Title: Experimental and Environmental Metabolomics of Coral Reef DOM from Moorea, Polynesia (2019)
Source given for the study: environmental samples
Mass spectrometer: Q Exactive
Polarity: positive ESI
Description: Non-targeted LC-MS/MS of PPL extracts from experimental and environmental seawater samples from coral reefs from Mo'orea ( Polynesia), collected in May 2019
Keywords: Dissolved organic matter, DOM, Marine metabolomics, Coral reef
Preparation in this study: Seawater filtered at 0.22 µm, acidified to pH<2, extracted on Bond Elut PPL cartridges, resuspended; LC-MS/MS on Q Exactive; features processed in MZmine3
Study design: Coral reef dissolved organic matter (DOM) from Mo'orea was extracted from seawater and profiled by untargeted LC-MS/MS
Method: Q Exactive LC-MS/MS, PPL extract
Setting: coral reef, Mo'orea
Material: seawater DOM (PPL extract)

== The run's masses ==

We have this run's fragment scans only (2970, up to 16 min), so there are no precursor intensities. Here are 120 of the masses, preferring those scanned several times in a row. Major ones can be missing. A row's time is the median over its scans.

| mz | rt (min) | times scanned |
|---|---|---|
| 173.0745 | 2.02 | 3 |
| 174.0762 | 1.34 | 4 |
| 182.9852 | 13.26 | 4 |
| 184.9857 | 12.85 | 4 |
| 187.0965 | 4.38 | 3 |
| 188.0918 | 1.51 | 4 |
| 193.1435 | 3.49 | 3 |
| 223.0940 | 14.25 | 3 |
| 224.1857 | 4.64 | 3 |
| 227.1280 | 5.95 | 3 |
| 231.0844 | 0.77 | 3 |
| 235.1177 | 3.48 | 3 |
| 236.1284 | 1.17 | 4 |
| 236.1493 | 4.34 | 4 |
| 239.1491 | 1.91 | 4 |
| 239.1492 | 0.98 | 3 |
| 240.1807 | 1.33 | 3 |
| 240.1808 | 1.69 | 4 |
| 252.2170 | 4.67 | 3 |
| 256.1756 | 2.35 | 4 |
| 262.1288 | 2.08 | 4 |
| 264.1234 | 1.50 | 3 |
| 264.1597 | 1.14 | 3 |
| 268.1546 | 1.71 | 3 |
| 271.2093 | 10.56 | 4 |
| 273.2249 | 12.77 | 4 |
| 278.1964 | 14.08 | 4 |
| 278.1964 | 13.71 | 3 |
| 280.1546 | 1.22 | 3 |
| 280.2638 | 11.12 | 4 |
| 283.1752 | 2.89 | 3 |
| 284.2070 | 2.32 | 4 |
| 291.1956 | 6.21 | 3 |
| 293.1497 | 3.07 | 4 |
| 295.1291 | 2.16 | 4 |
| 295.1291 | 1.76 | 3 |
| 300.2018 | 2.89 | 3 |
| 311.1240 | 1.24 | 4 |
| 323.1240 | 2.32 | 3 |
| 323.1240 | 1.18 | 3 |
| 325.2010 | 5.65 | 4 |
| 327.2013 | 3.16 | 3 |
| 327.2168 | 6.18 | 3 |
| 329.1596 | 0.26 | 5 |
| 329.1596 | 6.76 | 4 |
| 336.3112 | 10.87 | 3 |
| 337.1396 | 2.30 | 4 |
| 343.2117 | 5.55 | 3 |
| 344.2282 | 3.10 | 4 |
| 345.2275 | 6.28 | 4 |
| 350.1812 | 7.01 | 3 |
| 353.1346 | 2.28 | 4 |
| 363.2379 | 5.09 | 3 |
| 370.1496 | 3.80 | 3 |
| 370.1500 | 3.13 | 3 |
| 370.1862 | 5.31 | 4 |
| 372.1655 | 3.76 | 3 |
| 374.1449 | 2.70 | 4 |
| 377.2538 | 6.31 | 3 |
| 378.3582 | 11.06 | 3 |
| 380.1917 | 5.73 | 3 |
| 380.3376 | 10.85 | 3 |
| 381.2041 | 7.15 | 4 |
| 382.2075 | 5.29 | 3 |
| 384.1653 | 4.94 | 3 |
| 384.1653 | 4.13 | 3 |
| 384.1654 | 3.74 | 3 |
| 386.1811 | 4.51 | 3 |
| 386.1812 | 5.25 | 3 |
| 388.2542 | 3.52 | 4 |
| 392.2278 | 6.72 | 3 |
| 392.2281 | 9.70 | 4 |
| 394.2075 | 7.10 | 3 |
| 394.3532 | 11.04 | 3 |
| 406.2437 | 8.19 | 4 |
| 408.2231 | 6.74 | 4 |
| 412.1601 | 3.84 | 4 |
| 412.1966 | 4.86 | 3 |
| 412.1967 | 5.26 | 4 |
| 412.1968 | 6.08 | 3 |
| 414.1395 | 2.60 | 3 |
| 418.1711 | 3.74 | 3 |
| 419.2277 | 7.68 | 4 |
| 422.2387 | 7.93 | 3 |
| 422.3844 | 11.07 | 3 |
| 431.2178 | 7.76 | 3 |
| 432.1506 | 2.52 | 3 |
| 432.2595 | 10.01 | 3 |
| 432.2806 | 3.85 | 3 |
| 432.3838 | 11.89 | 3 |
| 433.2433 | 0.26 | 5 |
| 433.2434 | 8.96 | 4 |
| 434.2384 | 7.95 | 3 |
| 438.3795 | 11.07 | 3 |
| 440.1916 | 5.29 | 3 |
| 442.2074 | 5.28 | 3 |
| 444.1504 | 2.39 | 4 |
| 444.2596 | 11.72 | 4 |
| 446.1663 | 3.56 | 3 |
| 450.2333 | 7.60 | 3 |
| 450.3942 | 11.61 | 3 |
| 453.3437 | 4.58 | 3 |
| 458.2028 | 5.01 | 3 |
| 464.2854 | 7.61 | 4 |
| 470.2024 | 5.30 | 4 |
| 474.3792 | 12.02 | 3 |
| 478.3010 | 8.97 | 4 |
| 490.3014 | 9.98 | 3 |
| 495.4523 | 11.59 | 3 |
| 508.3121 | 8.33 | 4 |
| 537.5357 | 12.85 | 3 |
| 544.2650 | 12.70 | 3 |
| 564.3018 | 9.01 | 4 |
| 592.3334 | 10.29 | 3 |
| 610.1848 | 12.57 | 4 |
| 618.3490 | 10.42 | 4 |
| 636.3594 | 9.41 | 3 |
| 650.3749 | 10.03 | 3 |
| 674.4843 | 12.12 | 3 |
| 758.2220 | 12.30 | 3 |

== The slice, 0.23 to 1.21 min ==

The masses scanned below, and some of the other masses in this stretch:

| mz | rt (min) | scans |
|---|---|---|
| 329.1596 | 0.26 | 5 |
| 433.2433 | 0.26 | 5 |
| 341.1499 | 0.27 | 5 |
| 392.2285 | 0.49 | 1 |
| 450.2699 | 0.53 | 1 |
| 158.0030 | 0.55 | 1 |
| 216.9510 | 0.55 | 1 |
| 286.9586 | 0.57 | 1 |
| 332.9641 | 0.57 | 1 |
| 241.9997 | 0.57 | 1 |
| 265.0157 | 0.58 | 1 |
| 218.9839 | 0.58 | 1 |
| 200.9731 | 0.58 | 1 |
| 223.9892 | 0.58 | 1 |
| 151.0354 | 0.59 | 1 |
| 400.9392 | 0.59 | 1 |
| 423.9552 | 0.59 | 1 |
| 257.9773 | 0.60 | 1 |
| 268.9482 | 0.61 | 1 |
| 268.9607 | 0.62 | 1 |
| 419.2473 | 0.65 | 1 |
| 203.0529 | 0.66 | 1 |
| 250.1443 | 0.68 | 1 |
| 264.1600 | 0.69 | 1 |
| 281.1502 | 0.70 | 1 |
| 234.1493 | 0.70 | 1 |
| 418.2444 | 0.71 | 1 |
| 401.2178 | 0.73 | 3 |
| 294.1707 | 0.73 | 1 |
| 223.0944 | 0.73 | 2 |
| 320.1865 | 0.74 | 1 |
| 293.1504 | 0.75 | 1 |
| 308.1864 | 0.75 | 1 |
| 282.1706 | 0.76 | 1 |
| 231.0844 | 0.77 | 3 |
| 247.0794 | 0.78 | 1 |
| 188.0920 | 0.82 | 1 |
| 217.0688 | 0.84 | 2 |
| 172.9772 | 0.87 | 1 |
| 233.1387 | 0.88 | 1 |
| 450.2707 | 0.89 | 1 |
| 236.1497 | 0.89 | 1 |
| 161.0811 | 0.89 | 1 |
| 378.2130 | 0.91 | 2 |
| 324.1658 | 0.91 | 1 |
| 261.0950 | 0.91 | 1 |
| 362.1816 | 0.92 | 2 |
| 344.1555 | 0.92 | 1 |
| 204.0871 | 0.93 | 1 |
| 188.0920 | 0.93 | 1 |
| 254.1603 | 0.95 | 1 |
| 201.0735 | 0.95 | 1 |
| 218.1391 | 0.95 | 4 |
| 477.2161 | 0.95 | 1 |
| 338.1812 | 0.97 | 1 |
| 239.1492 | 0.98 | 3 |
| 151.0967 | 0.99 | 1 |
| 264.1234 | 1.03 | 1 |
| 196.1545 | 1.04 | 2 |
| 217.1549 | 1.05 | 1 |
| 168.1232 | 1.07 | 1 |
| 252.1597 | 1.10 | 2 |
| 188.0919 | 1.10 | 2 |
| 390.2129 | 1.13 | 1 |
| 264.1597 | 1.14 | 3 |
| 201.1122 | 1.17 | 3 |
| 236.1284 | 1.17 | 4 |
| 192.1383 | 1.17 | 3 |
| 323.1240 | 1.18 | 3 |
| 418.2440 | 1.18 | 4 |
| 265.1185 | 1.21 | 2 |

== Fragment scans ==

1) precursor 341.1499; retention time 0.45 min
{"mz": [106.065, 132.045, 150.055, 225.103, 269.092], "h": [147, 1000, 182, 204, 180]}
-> Ion formula C19H21N2O4+; adduct and structure open. Confidence 0.99.
Fragment ions: 269.092 C15H13N2O3+; 225.103 C14H13N2O+; 150.055 C8H8NO2+; 132.045 C8H6NO+; 106.065 C7H8N+

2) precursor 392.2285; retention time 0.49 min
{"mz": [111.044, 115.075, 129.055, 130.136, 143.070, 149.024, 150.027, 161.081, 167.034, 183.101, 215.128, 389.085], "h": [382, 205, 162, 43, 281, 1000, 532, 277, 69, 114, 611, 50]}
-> Ion C18H34NO8+, likely [M+NH4]+ of C18H30O8; structure open. Confidence 0.99.
Fragment ions: 215.128 C11H19O4+; 183.101 C10H15O3+; 167.034 C8H7O4+; 161.081 C7H13O4+; 149.024 C8H5O3+; 143.070 C7H11O3+; 115.075 C6H11O2+; 111.044 C6H7O2+
Candidates for C18H30O8 [M+NH4]+, with the chance of each: COC(=O)CCCCC(=O)OCCCCOC(=O)CCCCC(=O)OC (0.23); none of these (0.77)

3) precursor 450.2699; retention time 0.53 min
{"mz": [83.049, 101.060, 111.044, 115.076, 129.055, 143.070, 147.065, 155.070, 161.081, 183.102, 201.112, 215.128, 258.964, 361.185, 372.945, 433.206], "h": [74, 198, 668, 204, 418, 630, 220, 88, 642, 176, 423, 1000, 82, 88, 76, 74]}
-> Ion C21H40NO9+, likely [M+NH4]+ of C21H36O9; structure open. Confidence 0.98.
Fragment ions: 361.185 C17H29O8+; 215.128 C11H19O4+; 201.112 C10H17O4+; 183.102 C10H15O3+; 161.081 C7H13O4+; 155.070 C8H11O3+; 143.070 C7H11O3+; 115.076 C6H11O2+; 111.044 C6H7O2+; 101.060 C5H9O2+; 83.049 C5H7O+

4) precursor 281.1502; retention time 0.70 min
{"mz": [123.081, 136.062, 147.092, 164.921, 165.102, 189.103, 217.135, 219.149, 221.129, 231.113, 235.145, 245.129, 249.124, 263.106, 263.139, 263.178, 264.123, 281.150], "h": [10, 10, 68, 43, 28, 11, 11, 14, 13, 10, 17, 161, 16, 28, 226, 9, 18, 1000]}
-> Ion formula C14H21N2O4+; adduct and structure open. Confidence 0.99.
Fragment ions: 281.150 C14H21N2O4+ precursor; 264.123 C14H18NO4+; 263.139 C14H19N2O3+; 249.124 C13H17N2O3+; 245.129 C14H17N2O2+; 235.145 C13H19N2O2+; 231.113 C13H15N2O2+; 221.129 C12H17N2O2+; 219.149 C13H19N2O+; 217.135 C13H17N2O+; 189.103 C11H13N2O+; 165.102 C9H13N2O+; 147.092 C9H11N2+; 123.081 C8H11O+

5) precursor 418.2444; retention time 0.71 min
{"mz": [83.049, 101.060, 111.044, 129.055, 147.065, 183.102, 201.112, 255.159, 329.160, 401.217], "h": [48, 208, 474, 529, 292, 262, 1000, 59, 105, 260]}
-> Tentative: (AA-BD)2 cylic (C20H32O8, [M+NH4]+), O=C1CCCCC(=O)OCCCCOC(=O)CCCCC(=O)OCCCCO1, or a close isomer.
Fragment ions: 401.217 C20H33O8+; 255.159 C14H23O4+; 201.112 C10H17O4+; 183.102 C10H15O3+; 111.044 C6H7O2+; 101.060 C5H9O2+; 83.049 C5H7O+

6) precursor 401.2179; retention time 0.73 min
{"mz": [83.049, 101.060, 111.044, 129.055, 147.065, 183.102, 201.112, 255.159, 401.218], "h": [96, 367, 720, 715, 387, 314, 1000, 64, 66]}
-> Ion formula C20H33O8+; adduct and structure open. Confidence 1.00. Likely class: Carboxylic acids and derivatives.
Fragment ions: 401.218 C20H33O8+ precursor; 255.159 C14H23O4+; 201.112 C10H17O4+; 183.102 C10H15O3+; 111.044 C6H7O2+; 101.060 C5H9O2+; 83.049 C5H7O+

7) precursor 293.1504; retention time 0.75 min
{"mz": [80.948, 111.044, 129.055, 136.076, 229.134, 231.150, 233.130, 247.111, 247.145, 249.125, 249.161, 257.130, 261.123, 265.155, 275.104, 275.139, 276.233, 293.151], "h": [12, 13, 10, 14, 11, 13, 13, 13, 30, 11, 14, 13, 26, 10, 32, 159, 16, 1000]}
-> Ion formula C15H21N2O4+; adduct and structure open. Confidence 1.00.
Fragment ions: 293.151 C15H21N2O4+ precursor; 275.139 C15H19N2O3+; 265.155 C14H21N2O3+; 261.123 C14H17N2O3+; 249.161 C14H21N2O2+; 231.150 C14H19N2O+; 229.134 C14H17N2O+; 136.076 C8H10NO+; 111.044 C6H7O2+

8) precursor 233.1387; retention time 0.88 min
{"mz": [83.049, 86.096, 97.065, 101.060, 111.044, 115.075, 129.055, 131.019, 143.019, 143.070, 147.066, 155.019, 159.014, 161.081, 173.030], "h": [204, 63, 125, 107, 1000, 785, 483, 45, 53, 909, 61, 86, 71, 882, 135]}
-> Ion C11H21O5+, likely [M+H]+ of C11H20O5; structure open. Confidence 0.98.
Fragment ions: 161.081 C7H13O4+; 143.070 C7H11O3+; 115.075 C6H11O2+; 111.044 C6H7O2+; 101.060 C5H9O2+; 97.065 C6H9O+; 83.049 C5H7O+
Candidates for C11H20O5 [M+H]+, with the chance of each: 6-O-(4-hydroxybutyl) 1-O-methyl hexanedioate, COC(=O)CCCCC(=O)OCCCCO (0.15); 7-(4-hydroxybutoxy)-7-oxoheptanoic acid, O=C(O)CCCCCC(=O)OCCCCO (0.15); neopentyl glycol adipate, CC(C)(CO)COC(=O)CCCCC(=O)O (0.03); none of these (0.67)

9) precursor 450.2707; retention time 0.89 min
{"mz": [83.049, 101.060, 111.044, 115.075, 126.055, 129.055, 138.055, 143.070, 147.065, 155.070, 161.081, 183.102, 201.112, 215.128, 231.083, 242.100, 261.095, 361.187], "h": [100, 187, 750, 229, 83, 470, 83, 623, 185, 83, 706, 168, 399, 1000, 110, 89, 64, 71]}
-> Ion C21H40NO9+, likely [M+NH4]+ of C21H36O9; structure open. Confidence 0.97.
Fragment ions: 361.187 C17H29O8+; 215.128 C11H19O4+; 201.112 C10H17O4+; 183.102 C10H15O3+; 161.081 C7H13O4+; 155.070 C8H11O3+; 143.070 C7H11O3+; 115.075 C6H11O2+; 111.044 C6H7O2+; 101.060 C5H9O2+; 83.049 C5H7O+

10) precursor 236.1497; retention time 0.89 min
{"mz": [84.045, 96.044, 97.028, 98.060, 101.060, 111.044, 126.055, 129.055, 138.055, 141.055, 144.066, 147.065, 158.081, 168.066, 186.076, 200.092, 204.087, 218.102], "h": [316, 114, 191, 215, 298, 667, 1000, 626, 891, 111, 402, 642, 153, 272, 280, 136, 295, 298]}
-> Ion formula C10H22NO5+; adduct and structure open. Another ion of the same compound would help confirm this. Confidence 0.98.
Fragment ions: 158.081 C7H12NO3+; 141.055 C7H9O3+; 138.055 C7H8NO2+; 126.055 C6H8NO2+; 111.044 C6H7O2+; 101.060 C5H9O2+; 98.060 C5H8NO+; 97.028 C5H5O2+; 96.044 C5H6NO+; 84.045 C4H6NO+

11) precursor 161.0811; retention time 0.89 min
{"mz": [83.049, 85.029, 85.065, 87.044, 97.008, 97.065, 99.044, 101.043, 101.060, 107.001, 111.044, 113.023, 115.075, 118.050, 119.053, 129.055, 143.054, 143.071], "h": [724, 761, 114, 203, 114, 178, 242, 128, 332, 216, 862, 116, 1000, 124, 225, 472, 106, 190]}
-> Ion formula C7H13O4+; adduct and structure open. May be an in-source fragment. Confidence 1.00.
Fragment ions: 143.071 C7H11O3+; 115.075 C6H11O2+; 113.023 C5H5O3+; 111.044 C6H7O2+; 101.060 C5H9O2+; 99.044 C5H7O2+; 97.065 C6H9O+; 87.044 C4H7O2+; 85.065 C5H9O+; 85.029 C4H5O2+; 83.049 C5H7O+

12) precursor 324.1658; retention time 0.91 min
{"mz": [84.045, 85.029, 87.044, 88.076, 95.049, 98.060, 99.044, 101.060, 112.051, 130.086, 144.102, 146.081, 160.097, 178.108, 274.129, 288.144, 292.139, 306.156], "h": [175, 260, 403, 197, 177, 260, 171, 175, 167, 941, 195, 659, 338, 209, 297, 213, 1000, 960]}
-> Ion formula C13H26NO8+; adduct and structure open. Confidence 0.98. Likely class: Organooxygen compounds.
Fragment ions: 306.156 C13H24NO7+; 292.139 C12H22NO7+; 288.144 C13H22NO6+; 274.129 C12H20NO6+; 178.108 C7H16NO4+; 160.097 C7H14NO3+; 146.081 C6H12NO3+; 144.102 C7H14NO2+; 130.086 C6H12NO2+; 101.060 C5H9O2+; 99.044 C5H7O2+; 98.060 C5H8NO+; 95.049 C6H7O+; 88.076 C4H10NO+; 87.044 C4H7O2+; 85.029 C4H5O2+; 84.045 C4H6NO+

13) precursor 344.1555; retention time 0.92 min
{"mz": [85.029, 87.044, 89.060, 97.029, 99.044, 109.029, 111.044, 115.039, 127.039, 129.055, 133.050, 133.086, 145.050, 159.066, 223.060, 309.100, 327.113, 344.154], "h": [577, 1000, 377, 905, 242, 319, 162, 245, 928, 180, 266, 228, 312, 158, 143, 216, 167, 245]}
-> Ion C12H26NO10+, likely [M+NH4]+ of C12H22O10; structure open. Confidence 0.96. Likely class: Organooxygen compounds.
Fragment ions: 344.154 C12H26NO10+ precursor; 159.066 C7H11O4+; 145.050 C6H9O4+; 133.086 C6H13O3+; 133.050 C5H9O4+; 127.039 C6H7O3+; 115.039 C5H7O3+; 111.044 C6H7O2+; 109.029 C6H5O2+; 99.044 C5H7O2+; 97.029 C5H5O2+; 89.060 C4H9O2+; 87.044 C4H7O2+; 85.029 C4H5O2+

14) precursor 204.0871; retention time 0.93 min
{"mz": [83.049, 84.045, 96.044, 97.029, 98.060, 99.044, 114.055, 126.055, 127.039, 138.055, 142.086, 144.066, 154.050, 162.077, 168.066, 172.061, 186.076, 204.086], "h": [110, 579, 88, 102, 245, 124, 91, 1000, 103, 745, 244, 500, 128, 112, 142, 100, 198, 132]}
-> Ion formula C8H14NO5+; adduct and structure open. Confidence 1.00.
Fragment ions: 204.086 C8H14NO5+ precursor; 186.076 C8H12NO4+; 172.061 C7H10NO4+; 168.066 C8H10NO3+; 162.077 C6H12NO4+; 154.050 C7H8NO3+; 144.066 C6H10NO3+; 142.086 C7H12NO2+; 138.055 C7H8NO2+; 127.039 C6H7O3+; 126.055 C6H8NO2+; 114.055 C5H8NO2+; 99.044 C5H7O2+; 98.060 C5H8NO+; 97.029 C5H5O2+; 96.044 C5H6NO+; 84.045 C4H6NO+; 83.049 C5H7O+

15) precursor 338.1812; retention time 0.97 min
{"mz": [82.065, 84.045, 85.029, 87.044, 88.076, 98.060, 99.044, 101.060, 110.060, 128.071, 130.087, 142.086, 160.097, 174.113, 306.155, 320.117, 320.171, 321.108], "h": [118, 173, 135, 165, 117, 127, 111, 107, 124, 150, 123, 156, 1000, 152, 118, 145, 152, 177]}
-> Ion formula C14H28NO8+; adduct and structure open. Confidence 1.00. Likely class: Organooxygen compounds.
Fragment ions: 320.171 C14H26NO7+; 306.155 C13H24NO7+; 174.113 C8H16NO3+; 160.097 C7H14NO3+; 142.086 C7H12NO2+; 130.087 C6H12NO2+; 128.071 C6H10NO2+; 110.060 C6H8NO+; 101.060 C5H9O2+; 99.044 C5H7O2+; 98.060 C5H8NO+; 88.076 C4H10NO+; 87.044 C4H7O2+; 85.029 C4H5O2+; 84.045 C4H6NO+; 82.065 C5H8N+

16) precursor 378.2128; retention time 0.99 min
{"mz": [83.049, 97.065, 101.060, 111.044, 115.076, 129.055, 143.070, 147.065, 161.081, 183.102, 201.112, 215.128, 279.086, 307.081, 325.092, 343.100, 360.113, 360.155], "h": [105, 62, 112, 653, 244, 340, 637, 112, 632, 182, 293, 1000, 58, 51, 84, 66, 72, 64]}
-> Ion C17H32NO8+, likely [M+NH4]+ of C17H28O8; structure open. Confidence 0.98. Likely class: Carboxylic acids and derivatives.
Fragment ions: 215.128 C11H19O4+; 201.112 C10H17O4+; 183.102 C10H15O3+; 161.081 C7H13O4+; 143.070 C7H11O3+; 115.076 C6H11O2+; 111.044 C6H7O2+; 101.060 C5H9O2+; 97.065 C6H9O+; 83.049 C5H7O+
Candidates for C17H28O8 [M+NH4]+, with the chance of each: COC(=O)CCCCC(=O)OCCCCOC(=O)CCCCC(=O)O (in silico) (0.07); O=C(O)CCCCCC(=O)OCCCCOC(=O)CCCCC(=O)O (in silico) (0.04); none of these (0.89)

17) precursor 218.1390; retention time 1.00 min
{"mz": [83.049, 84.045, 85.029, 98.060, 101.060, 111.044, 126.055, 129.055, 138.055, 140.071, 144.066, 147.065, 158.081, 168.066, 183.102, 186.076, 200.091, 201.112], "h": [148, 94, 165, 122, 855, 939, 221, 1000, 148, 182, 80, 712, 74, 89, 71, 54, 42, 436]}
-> Ion formula C10H20NO4+; adduct and structure open. Confidence 1.00.
Fragment ions: 201.112 C10H17O4+; 183.102 C10H15O3+; 158.081 C7H12NO3+; 144.066 C6H10NO3+; 140.071 C7H10NO2+; 138.055 C7H8NO2+; 111.044 C6H7O2+; 101.060 C5H9O2+; 98.060 C5H8NO+; 85.029 C4H5O2+; 84.045 C4H6NO+; 83.049 C5H7O+

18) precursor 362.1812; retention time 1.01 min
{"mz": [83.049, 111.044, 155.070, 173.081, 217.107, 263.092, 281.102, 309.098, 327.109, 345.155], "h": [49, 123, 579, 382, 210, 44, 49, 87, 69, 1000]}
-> Ion C16H28NO8+, likely [M+NH4]+ of C16H24O8; structure open. Confidence 0.96. Likely class: Carboxylic acids and derivatives.
Fragment ions: 345.155 C16H25O8+; 281.102 C14H17O6+; 263.092 C14H15O5+; 217.107 C10H17O5+; 173.081 C8H13O4+; 155.070 C8H11O3+; 111.044 C6H7O2+; 83.049 C5H7O+
Candidates for C16H24O8 [M+NH4]+, with the chance of each: 1,4,11,14-tetraoxacycloicosane-5,10,15,20-tetrone, O=C1CCCCC(=O)OCCOC(=O)CCCCC(=O)OCCO1 (0.42); 1,6,11,16-tetraoxacycloicosane-2,5,12,15-tetrone, O=C1CCC(=O)OCCCCOC(=O)CCC(=O)OCCCCO1 (0.03); none of these (0.55)

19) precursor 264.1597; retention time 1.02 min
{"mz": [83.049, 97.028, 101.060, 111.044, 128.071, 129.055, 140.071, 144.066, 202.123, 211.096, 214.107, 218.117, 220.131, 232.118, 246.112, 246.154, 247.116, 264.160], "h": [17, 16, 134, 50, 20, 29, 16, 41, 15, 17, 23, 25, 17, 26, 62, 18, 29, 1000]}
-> Ion formula C15H22NO3+; adduct and structure open. Confidence 0.91.
Fragment ions: 264.160 C15H22NO3+ precursor; 218.117 C13H16NO2+; 202.123 C13H16NO+; 144.066 C6H10NO3+; 140.071 C7H10NO2+; 128.071 C6H10NO2+; 111.044 C6H7O2+; 101.060 C5H9O2+; 97.028 C5H5O2+; 83.049 C5H7O+

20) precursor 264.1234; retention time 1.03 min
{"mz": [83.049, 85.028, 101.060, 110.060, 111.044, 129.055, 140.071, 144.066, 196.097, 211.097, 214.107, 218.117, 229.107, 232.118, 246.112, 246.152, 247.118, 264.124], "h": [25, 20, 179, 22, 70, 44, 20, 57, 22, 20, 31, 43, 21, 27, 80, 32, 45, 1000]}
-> Ion formula C14H18NO4+; adduct and structure open. Confidence 0.99.
Fragment ions: 264.124 C14H18NO4+ precursor; 246.112 C14H16NO3+; 218.117 C13H16NO2+; 214.107 C10H16NO4+; 211.097 C11H15O4+; 196.097 C10H14NO3+; 144.066 C6H10NO3+; 140.071 C7H10NO2+; 111.044 C6H7O2+; 110.060 C6H8NO+; 101.060 C5H9O2+; 85.028 C4H5O2+; 83.049 C5H7O+

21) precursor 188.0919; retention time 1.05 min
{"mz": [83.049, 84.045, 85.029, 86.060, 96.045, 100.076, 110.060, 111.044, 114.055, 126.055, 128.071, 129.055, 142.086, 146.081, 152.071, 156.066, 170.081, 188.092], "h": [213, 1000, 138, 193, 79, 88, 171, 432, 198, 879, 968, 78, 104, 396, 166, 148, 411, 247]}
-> Ion formula C8H14NO4+; adduct and structure open. Confidence 1.00. Likely class: Organooxygen compounds.
Fragment ions: 188.092 C8H14NO4+ precursor; 170.081 C8H12NO3+; 156.066 C7H10NO3+; 152.071 C8H10NO2+; 146.081 C6H12NO3+; 142.086 C7H12NO2+; 128.071 C6H10NO2+; 126.055 C6H8NO2+; 114.055 C5H8NO2+; 111.044 C6H7O2+; 110.060 C6H8NO+; 100.076 C5H10NO+; 96.045 C5H6NO+; 86.060 C4H8NO+; 85.029 C4H5O2+; 84.045 C4H6NO+; 83.049 C5H7O+

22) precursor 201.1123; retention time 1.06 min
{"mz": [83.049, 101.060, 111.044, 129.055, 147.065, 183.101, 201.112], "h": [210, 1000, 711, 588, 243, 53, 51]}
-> Ion formula C10H17O4+; adduct and structure open. May be an in-source fragment. Confidence 1.00.
Fragment ions: 201.112 C10H17O4+ precursor; 183.101 C10H15O3+; 111.044 C6H7O2+; 101.060 C5H9O2+; 83.049 C5H7O+

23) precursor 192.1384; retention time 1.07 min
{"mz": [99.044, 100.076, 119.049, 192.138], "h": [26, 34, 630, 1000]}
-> Ion formula C12H18NO+; adduct and structure open. Confidence 1.00. Likely class: Benzene and substituted derivatives.
Fragment ions: 192.138 C12H18NO+ precursor; 119.049 C8H7O+; 100.076 C5H10NO+

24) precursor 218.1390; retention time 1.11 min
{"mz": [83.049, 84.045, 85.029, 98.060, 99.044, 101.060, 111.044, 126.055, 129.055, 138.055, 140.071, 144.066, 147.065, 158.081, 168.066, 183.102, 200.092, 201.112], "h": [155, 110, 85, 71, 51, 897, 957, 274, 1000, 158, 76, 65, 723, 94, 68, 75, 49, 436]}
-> Ion formula C10H20NO4+; adduct and structure open. Confidence 1.00.
Fragment ions: 201.112 C10H17O4+; 183.102 C10H15O3+; 158.081 C7H12NO3+; 144.066 C6H10NO3+; 140.071 C7H10NO2+; 138.055 C7H8NO2+; 111.044 C6H7O2+; 101.060 C5H9O2+; 99.044 C5H7O2+; 98.060 C5H8NO+; 85.029 C4H5O2+; 84.045 C4H6NO+; 83.049 C5H7O+

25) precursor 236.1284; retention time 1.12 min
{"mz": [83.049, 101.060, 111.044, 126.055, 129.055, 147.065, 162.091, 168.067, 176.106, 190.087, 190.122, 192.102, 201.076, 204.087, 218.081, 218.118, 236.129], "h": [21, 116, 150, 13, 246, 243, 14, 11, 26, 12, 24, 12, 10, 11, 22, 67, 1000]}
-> Ion formula C13H18NO3+; adduct and structure open. Confidence 0.97.
Fragment ions: 236.129 C13H18NO3+ precursor; 218.118 C13H16NO2+; 192.102 C11H14NO2+; 190.122 C12H16NO+; 190.087 C11H12NO2+; 176.106 C11H14NO+; 168.067 C8H10NO3+; 162.091 C10H12NO+; 126.055 C6H8NO2+; 111.044 C6H7O2+; 101.060 C5H9O2+; 83.049 C5H7O+

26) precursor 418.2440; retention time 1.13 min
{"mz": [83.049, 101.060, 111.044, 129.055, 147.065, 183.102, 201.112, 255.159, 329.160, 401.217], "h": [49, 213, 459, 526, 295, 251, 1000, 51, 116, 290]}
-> C20H32O8, [M+NH4]+: (AA-BD)2 cylic or an isomer (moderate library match). O=C1CCCCC(=O)OCCCCOC(=O)CCCCC(=O)OCCCCO1.
Fragment ions: 401.217 C20H33O8+; 255.159 C14H23O4+; 201.112 C10H17O4+; 183.102 C10H15O3+; 111.044 C6H7O2+; 101.060 C5H9O2+; 83.049 C5H7O+

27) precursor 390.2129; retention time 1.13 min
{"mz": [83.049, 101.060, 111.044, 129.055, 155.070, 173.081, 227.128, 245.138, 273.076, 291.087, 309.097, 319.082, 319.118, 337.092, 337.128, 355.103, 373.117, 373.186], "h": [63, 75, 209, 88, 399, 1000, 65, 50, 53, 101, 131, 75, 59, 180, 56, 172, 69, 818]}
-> Ion C18H32NO8+, likely [M+NH4]+ of C18H28O8; structure open. Confidence 0.99.
Fragment ions: 373.186 C18H29O8+; 245.138 C12H21O5+; 227.128 C12H19O4+; 173.081 C8H13O4+; 155.070 C8H11O3+; 111.044 C6H7O2+; 101.060 C5H9O2+; 83.049 C5H7O+

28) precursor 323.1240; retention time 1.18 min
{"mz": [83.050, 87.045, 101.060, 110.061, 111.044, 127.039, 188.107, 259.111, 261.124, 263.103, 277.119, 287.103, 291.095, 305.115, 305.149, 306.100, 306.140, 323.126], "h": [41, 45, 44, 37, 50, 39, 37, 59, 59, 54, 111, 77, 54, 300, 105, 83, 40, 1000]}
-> Ion formula C15H19N2O6+; adduct and structure open. Confidence 0.99.
Fragment ions: 323.126 C15H19N2O6+ precursor; 305.115 C15H17N2O5+; 287.103 C15H15N2O4+; 277.119 C14H17N2O4+; 263.103 C13H15N2O4+; 261.124 C14H17N2O3+; 188.107 C12H14NO+; 127.039 C6H7O3+; 111.044 C6H7O2+; 110.061 C6H8NO+; 101.060 C5H9O2+; 87.045 C4H7O2+; 83.050 C5H7O+

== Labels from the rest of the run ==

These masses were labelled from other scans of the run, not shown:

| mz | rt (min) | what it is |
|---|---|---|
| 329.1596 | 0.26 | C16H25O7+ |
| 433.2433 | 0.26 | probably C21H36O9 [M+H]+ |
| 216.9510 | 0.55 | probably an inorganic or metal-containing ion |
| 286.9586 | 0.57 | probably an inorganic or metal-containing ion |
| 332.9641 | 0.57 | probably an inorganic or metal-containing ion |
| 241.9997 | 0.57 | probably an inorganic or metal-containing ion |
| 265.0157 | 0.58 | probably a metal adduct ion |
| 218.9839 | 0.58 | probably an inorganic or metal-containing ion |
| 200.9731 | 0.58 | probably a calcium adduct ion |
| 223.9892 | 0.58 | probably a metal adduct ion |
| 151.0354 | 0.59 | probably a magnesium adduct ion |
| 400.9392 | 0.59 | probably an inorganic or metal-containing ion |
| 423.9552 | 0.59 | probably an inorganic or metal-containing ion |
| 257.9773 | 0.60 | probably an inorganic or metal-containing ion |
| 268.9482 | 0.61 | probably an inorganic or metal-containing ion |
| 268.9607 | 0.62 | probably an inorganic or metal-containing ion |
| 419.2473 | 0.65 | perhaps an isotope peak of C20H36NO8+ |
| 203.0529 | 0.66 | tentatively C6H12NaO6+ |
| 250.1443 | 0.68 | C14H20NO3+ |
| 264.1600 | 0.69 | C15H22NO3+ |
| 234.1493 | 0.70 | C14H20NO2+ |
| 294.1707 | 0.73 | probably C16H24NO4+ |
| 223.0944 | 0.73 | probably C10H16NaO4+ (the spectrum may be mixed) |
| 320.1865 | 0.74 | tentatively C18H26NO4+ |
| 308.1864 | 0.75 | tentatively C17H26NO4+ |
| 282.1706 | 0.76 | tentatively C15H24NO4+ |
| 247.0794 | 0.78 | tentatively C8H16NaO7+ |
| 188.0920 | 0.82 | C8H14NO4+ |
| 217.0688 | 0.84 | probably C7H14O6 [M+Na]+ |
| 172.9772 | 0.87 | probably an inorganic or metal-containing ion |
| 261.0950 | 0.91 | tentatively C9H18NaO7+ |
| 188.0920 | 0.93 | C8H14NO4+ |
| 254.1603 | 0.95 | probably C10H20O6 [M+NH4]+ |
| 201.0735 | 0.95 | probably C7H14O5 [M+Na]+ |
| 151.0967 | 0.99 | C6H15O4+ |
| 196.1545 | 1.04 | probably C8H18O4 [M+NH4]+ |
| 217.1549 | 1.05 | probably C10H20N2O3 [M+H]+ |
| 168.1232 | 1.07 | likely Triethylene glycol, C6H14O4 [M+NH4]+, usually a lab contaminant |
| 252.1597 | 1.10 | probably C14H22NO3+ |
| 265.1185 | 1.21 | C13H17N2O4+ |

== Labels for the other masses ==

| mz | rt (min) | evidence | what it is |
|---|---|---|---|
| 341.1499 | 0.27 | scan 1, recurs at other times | C19H21N2O4+ (perhaps background, or a peak's tail) |
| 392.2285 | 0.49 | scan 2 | probably C18H30O8 [M+NH4]+ |
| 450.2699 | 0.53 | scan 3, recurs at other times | probably C21H36O9 [M+NH4]+ (perhaps background, or a peak's tail) |
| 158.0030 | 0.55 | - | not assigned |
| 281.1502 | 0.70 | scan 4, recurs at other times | C14H21N2O4+ (perhaps background, or a peak's tail) |
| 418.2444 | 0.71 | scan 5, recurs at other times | tentatively (AA-BD)2 cylic or an isomer, C20H32O8 [M+NH4]+, usually a lab contaminant (perhaps background, or a peak's tail) |
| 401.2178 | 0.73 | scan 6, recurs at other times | C20H33O8+ (perhaps background, or a peak's tail) |
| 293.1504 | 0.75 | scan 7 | C15H21N2O4+ |
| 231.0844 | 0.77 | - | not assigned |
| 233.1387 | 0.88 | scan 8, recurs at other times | probably C11H20O5 [M+H]+ (perhaps background, or a peak's tail) |
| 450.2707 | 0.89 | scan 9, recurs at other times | probably C21H36O9 [M+NH4]+ (perhaps background, or a peak's tail) |
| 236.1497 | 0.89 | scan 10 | probably C10H22NO5+ |
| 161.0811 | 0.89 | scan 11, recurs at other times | C7H13O4+ (perhaps background, or a peak's tail) |
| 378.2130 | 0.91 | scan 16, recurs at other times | probably C17H28O8 [M+NH4]+ (perhaps background, or a peak's tail) |
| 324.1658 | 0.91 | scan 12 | C13H26NO8+ |
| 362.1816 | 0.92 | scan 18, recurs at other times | probably C16H24O8 [M+NH4]+ (perhaps background, or a peak's tail) |
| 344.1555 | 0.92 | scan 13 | probably C12H22O10 [M+NH4]+ |
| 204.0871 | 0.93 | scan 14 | C8H14NO5+ |
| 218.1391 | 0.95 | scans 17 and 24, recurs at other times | C10H20NO4+ (perhaps background, or a peak's tail) |
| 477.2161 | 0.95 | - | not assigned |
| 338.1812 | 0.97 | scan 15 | C14H28NO8+ |
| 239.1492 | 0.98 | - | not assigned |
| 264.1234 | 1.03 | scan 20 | C14H18NO4+ |
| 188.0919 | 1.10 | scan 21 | C8H14NO4+ |
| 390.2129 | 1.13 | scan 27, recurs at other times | probably C18H28O8 [M+NH4]+ (perhaps background, or a peak's tail) |
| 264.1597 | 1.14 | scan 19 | C15H22NO3+ |
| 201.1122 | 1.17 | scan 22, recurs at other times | C10H17O4+ (perhaps background, or a peak's tail) |
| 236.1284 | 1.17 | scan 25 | C13H18NO3+ |
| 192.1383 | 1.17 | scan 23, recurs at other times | C12H18NO+ (perhaps background, or a peak's tail) |
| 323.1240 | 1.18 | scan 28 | C15H19N2O6+ |
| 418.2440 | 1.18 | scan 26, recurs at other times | tentatively (AA-BD)2 cylic or an isomer, C20H32O8 [M+NH4]+, usually a lab contaminant (perhaps background, or a peak's tail) |